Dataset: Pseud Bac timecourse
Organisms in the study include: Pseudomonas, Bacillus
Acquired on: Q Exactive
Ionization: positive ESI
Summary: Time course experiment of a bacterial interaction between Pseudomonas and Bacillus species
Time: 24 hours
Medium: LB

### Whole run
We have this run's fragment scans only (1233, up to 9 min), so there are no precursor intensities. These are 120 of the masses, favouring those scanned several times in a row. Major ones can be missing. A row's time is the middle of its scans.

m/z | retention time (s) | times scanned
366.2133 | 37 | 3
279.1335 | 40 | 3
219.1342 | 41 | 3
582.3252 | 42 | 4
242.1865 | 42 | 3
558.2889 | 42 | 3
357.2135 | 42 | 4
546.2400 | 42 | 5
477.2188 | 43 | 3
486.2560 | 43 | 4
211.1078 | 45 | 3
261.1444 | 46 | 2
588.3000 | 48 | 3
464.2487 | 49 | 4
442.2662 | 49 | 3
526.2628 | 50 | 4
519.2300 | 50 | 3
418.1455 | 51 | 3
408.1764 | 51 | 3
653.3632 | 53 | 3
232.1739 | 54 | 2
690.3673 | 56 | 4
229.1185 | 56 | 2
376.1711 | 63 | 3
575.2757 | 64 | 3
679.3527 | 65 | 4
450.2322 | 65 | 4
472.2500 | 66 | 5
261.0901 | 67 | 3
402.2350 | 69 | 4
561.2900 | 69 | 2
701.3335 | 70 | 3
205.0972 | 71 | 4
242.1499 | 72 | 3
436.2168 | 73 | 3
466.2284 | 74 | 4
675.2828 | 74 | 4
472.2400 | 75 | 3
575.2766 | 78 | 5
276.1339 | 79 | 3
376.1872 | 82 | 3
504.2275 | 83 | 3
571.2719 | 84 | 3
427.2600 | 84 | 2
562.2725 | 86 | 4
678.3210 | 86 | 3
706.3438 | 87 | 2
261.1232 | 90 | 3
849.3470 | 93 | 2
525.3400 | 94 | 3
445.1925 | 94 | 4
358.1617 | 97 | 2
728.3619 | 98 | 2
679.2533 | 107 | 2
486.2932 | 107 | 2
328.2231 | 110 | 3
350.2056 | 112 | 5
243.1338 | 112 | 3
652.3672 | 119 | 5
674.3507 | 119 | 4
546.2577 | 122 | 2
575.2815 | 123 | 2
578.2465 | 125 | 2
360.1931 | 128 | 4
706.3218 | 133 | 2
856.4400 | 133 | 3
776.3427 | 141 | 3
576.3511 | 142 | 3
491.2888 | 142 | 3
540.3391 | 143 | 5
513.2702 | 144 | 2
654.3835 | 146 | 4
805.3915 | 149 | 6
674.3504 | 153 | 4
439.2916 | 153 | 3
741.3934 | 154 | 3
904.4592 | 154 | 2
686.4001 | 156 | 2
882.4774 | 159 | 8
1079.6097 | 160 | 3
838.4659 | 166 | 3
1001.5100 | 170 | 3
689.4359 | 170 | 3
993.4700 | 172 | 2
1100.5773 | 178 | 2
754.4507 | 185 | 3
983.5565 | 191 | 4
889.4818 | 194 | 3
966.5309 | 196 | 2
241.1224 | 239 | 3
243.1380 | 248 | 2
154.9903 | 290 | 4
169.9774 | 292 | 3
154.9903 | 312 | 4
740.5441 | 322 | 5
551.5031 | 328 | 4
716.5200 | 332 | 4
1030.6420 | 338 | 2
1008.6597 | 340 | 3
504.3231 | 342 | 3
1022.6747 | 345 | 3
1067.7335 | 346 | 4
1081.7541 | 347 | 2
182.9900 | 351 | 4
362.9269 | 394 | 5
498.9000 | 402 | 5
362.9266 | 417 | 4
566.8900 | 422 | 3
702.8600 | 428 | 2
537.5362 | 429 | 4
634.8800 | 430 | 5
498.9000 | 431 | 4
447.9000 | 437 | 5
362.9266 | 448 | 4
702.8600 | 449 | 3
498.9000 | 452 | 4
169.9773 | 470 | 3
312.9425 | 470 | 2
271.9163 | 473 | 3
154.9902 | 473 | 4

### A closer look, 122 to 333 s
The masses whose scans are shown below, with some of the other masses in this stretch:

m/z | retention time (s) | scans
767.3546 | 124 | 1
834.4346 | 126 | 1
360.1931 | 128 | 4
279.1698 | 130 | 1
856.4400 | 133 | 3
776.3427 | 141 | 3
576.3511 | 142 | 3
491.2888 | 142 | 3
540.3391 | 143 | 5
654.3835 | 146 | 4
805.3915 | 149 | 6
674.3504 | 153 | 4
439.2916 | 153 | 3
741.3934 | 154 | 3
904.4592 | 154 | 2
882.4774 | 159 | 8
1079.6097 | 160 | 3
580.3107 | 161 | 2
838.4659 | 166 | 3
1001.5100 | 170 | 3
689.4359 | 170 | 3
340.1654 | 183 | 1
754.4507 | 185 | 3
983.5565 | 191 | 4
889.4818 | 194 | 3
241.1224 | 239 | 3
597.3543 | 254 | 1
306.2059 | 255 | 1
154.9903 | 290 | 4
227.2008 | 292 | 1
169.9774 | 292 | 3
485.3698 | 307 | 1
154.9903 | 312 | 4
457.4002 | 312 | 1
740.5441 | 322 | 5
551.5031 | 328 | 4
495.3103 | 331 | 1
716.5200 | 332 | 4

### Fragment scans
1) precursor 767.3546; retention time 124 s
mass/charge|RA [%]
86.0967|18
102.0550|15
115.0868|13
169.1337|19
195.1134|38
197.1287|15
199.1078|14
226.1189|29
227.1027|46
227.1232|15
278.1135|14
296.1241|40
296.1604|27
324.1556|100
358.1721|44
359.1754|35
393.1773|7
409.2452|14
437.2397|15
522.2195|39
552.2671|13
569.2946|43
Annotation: Ion C33H51N8O13+, likely [M+H]+ of C33H50N8O13; structure open. This scan alone may not settle the call. Confidence 0.78.
Peaks: 359.1754 C23H23N2O2+; 296.1604 C14H22N3O4+; 296.1241 C13H18N3O5+; 278.1135 C13H16N3O4+; 227.1027 C10H15N2O4+; 226.1189 C10H16N3O3+; 199.1078 C9H15N2O3+; 197.1287 C10H17N2O2+; 195.1134 C10H15N2O2+; 169.1337 C9H17N2O+; 115.0868 C5H11N2O+; 102.0550 C4H8NO2+; 86.0967 C5H12N+

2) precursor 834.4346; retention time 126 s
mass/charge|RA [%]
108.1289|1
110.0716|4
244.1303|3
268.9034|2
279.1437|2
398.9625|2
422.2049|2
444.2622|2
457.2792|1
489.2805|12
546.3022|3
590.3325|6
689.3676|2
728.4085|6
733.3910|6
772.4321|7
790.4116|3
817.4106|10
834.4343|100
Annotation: Ion formula probably C36H61N9NaO12+. Another ion of the same compound would help confirm this. Confidence 0.72.
Peaks: 834.4343 C36H61N9NaO12+ (precursor); 772.4321 C35H59N9NaO9+; 733.3910 C34H53N8O10+; 689.3676 C28H54N6NaO12+; 110.0716 C5H8N3+

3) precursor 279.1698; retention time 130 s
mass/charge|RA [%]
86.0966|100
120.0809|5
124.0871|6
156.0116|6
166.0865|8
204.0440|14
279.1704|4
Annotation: Ion C15H23N2O3+, likely [M+H]+ of C15H22N2O3; structure open. Confidence 0.99. Likely class: Carboxylic acids and derivatives.
Candidates for C15H22N2O3 [M+H]+, with the chance of each: H-Ile-Phe, CCC(C)C(N)C(=O)NC(Cc1ccccc1)C(=O)O, p=0.16; H-Leu-Phe-OH, CC(C)CC(N)C(=O)NC(Cc1ccccc1)C(=O)O, p=0.12; other, p=0.72
Peaks: 279.1704 C15H23N2O3+ (precursor); 166.0865 C9H12NO2+; 120.0809 C8H10N+; 86.0966 C5H12N+

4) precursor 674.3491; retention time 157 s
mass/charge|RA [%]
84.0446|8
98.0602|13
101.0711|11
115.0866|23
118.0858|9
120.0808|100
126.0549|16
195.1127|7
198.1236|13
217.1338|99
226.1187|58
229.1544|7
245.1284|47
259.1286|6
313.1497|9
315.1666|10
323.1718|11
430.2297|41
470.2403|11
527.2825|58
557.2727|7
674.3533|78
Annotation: [M+H]+ of C32H47N7O9; probably CC(C)C(NC(=O)C(CO)NC(=O)C(CCC(N)=O)NC(=O)C1CCCN1C(=O)C1CCCN1C(=O)C(N)Cc1ccccc1)C(=O)O or a near isomer. Confidence 0.75. Likely class: Polypeptides.
Peaks: 674.3533 C32H48N7O9+ (precursor); 527.2825 C23H39N6O8+; 430.2297 C18H32N5O7+; 323.1718 C15H23N4O4+; 315.1666 C13H23N4O5+; 259.1286 C11H19N2O5+; 245.1284 C14H17N2O2+; 229.1544 C11H21N2O3+; 226.1187 C10H16N3O3+; 217.1338 C13H17N2O+; 198.1236 C9H16N3O2+; 195.1127 C10H15N2O2+; 126.0549 C6H8NO2+; 120.0808 C8H10N+; 118.0858 C5H12NO2+; 115.0866 C5H11N2O+; 101.0711 C4H9N2O+; 98.0602 C5H8NO+; 84.0446 C4H6NO+

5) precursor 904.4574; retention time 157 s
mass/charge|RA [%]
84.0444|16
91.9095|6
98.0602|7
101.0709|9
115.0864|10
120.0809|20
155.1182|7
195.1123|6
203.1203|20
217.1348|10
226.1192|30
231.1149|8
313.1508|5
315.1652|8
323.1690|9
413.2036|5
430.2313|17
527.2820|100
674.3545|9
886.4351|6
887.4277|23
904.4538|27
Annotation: Ion C42H66N9O11S+, likely [M+H]+ of C42H65N9O11S; structure open. This scan alone may not settle the call. Confidence 0.70.
Peaks: 904.4538 C42H66N9O11S+ (precursor); 313.1508 C13H21N4O5+; 195.1123 C10H15N2O2+; 155.1182 C8H15N2O+; 120.0809 C8H10N+; 115.0864 C5H11N2O+; 101.0709 C4H9N2O+; 98.0602 C5H8NO+; 84.0444 C4H6NO+

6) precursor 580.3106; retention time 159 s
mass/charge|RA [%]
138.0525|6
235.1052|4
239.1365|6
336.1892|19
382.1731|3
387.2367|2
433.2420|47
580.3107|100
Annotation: [M+Na]+ of C29H43N5O6; probably CC(C)C(N)C(=O)NC(C(=O)N1CCCC1C(=O)N1CCCC1C(=O)NC(Cc1ccccc1)C(=O)O)C(C)C or a near isomer. Confidence 0.78. Likely class: Polypeptides.
Peaks: 580.3107 C29H43N5NaO6+ (precursor); 433.2420 C20H34N4NaO5+; 387.2367 C19H32N4NaO3+; 239.1365 C10H20N2NaO3+; 235.1052 C10H16N2NaO3+; 138.0525 C5H9NNaO2+

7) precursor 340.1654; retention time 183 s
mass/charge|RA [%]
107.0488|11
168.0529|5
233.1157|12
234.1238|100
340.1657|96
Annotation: Ion C19H22N3O3+, likely [M+H]+ of C19H21N3O3; structure open. Confidence 0.80.
Peaks: 340.1657 C19H22N3O3+ (precursor); 234.1238 C12H16N3O2+; 233.1157 C12H15N3O2+•; 107.0488 C7H7O+

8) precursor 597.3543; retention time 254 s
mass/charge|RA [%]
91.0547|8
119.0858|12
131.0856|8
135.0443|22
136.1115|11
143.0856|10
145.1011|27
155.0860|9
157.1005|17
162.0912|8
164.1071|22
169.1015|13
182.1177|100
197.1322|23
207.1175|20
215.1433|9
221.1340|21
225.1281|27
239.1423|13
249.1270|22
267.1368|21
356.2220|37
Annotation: Ion formula probably C34H49N2O7+. Confidence 0.63.
Peaks: 356.2220 C22H30NO3+; 249.1270 C18H17O+; 239.1423 C17H19O+; 225.1281 C16H17O+; 215.1433 C15H19O+; 207.1175 C16H15+; 197.1322 C15H17+; 182.1177 C10H16NO2+; 169.1015 C13H13+; 164.1071 C10H14NO+; 162.0912 C10H12NO+; 157.1005 C12H13+; 155.0860 C12H11+; 145.1011 C11H13+; 143.0856 C11H11+; 136.1115 C9H14N+; 135.0443 C8H7O2+; 131.0856 C10H11+; 119.0858 C9H11+; 91.0547 C7H7+

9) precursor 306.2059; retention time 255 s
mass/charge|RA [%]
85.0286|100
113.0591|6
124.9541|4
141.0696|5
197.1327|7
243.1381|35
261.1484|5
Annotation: Tentative formulas, best first: C18H28NO3+ 0.75. If right, neutral C18H27NO3, [M+H]+. If C18H28NO3+: assigned product ions: 261.1484 C16H21O3+, 243.1381 C16H19O2+, 197.1327 C15H17+, 141.0696 C11H9+, 113.0591 C6H9O2+, 85.0286 C4H5O2+.

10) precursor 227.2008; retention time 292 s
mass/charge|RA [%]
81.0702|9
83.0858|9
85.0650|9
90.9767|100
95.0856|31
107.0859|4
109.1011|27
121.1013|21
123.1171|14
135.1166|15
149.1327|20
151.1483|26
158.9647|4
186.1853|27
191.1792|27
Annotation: Ion C14H27O2+, likely [M+H]+ of C14H26O2; structure open. Confidence 0.93.
Peaks: 191.1792 C14H23+; 151.1483 C11H19+; 149.1327 C11H17+; 123.1171 C9H15+; 121.1013 C9H13+; 109.1011 C8H13+; 107.0859 C8H11+; 95.0856 C7H11+; 85.0650 C5H9O+; 83.0858 C6H11+; 81.0702 C6H9+

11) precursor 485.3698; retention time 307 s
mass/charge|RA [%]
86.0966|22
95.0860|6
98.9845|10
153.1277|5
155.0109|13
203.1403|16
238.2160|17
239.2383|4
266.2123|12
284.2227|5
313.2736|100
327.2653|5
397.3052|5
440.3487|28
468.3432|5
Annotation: Ion C25H49N4O5+, likely [M+NH4]+ of C25H45N3O5; structure open. Confidence 0.89. Likely class: Peptidomimetics.
Candidates for C25H45N3O5 [M+NH4]+, with the chance of each: CCCCCCCC1CC(=O)NC(CC(C)C)C(=O)NC(CC(C)C)C(=O)NC(C)C(=O)O1 (in silico), p=0.13; CCCCCCCC1CC(=O)NC(CC(C)C)C(=O)NC(C)C(=O)NC(CC(C)C)C(=O)O1 (in silico), p=0.06; other, p=0.81
Peaks: 468.3432 C25H46N3O5+; 440.3487 C24H46N3O4+; 397.3052 C22H41N2O4+; 327.2653 C18H35N2O3+; 313.2736 C19H37O3+; 284.2227 C16H30NO3+; 266.2123 C16H28NO2+; 238.2160 C15H28NO+; 153.1277 C10H17O+; 95.0860 C7H11+; 86.0966 C5H12N+

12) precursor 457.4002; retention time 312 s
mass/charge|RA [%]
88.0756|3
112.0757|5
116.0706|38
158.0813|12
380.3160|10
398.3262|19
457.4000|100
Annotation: Ion formula C26H53N2O4+; adduct and structure open. This scan alone may not settle the call. Confidence 0.97.
Peaks: 457.4000 C26H53N2O4+ (precursor); 398.3262 C23H44NO4+; 380.3160 C23H42NO3+; 158.0813 C7H12NO3+; 116.0706 C5H10NO2+; 112.0757 C6H10NO+; 88.0756 C4H10NO+

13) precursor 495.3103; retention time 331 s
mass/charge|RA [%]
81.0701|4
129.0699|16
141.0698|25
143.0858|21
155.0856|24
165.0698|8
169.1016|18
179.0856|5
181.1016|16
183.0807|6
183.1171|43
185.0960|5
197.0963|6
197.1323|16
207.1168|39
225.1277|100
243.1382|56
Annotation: Ion formula probably C31H43O5+. Confidence 0.51.
Peaks: 243.1382 C16H19O2+; 225.1277 C16H17O+; 207.1168 C16H15+; 197.1323 C15H17+; 197.0963 C14H13O+; 185.0960 C13H13O+; 183.1171 C14H15+; 183.0807 C13H11O+; 181.1016 C14H13+; 179.0856 C14H11+; 169.1016 C13H13+; 165.0698 C13H9+; 155.0856 C12H11+; 143.0858 C11H11+; 141.0698 C11H9+; 129.0699 C10H9+; 81.0701 C6H9+

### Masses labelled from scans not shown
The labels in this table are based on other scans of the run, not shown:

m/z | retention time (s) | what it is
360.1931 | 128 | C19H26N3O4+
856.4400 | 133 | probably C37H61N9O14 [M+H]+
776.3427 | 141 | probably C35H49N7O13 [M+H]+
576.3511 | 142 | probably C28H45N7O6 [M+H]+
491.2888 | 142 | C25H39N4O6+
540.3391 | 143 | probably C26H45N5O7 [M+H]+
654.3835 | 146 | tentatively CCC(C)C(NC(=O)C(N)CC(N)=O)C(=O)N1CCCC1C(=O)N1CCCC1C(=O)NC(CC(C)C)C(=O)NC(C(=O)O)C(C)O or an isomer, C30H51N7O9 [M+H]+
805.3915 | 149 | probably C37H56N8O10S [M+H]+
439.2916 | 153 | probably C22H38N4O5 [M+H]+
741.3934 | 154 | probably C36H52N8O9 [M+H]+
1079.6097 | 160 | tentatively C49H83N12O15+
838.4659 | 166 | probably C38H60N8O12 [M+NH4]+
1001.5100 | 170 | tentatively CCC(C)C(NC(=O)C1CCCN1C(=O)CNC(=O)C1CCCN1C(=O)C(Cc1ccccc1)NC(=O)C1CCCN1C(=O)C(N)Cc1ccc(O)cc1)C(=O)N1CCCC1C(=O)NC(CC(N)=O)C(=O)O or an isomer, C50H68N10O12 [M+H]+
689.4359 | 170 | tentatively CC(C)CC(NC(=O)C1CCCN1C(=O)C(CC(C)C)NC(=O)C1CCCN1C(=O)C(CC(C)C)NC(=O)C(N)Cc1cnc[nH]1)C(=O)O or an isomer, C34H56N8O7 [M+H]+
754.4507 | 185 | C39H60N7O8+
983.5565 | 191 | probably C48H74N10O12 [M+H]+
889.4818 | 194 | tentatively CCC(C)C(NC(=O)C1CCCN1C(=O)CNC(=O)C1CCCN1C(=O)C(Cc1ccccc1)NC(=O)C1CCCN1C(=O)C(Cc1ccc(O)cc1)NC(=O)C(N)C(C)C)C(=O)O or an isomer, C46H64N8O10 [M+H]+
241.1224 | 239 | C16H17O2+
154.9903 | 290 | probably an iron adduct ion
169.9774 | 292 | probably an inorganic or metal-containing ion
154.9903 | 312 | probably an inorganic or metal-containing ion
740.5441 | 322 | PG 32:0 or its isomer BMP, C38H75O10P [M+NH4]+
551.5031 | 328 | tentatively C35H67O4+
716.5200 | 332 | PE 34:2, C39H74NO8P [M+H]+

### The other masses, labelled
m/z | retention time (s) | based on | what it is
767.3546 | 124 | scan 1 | probably C33H50N8O13 [M+H]+
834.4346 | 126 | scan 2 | tentatively C36H61N9NaO12+
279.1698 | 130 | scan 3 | probably C15H22N2O3 [M+H]+
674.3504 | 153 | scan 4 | likely CC(C)C(NC(=O)C(CO)NC(=O)C(CCC(N)=O)NC(=O)C1CCCN1C(=O)C1CCCN1C(=O)C(N)Cc1ccccc1)C(=O)O or an isomer, C32H47N7O9 [M+H]+
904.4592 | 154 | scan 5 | probably C42H65N9O11S [M+H]+
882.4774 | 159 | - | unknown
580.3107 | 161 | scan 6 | likely CC(C)C(N)C(=O)NC(C(=O)N1CCCC1C(=O)N1CCCC1C(=O)NC(Cc1ccccc1)C(=O)O)C(C)C or an isomer, C29H43N5O6 [M+Na]+
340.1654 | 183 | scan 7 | probably C19H21N3O3 [M+H]+
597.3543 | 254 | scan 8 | tentatively C34H49N2O7+
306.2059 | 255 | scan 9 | unknown
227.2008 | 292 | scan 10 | probably C14H26O2 [M+H]+
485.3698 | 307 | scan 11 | probably C25H45N3O5 [M+NH4]+
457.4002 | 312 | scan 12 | probably C26H53N2O4+
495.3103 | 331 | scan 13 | tentatively C31H43O5+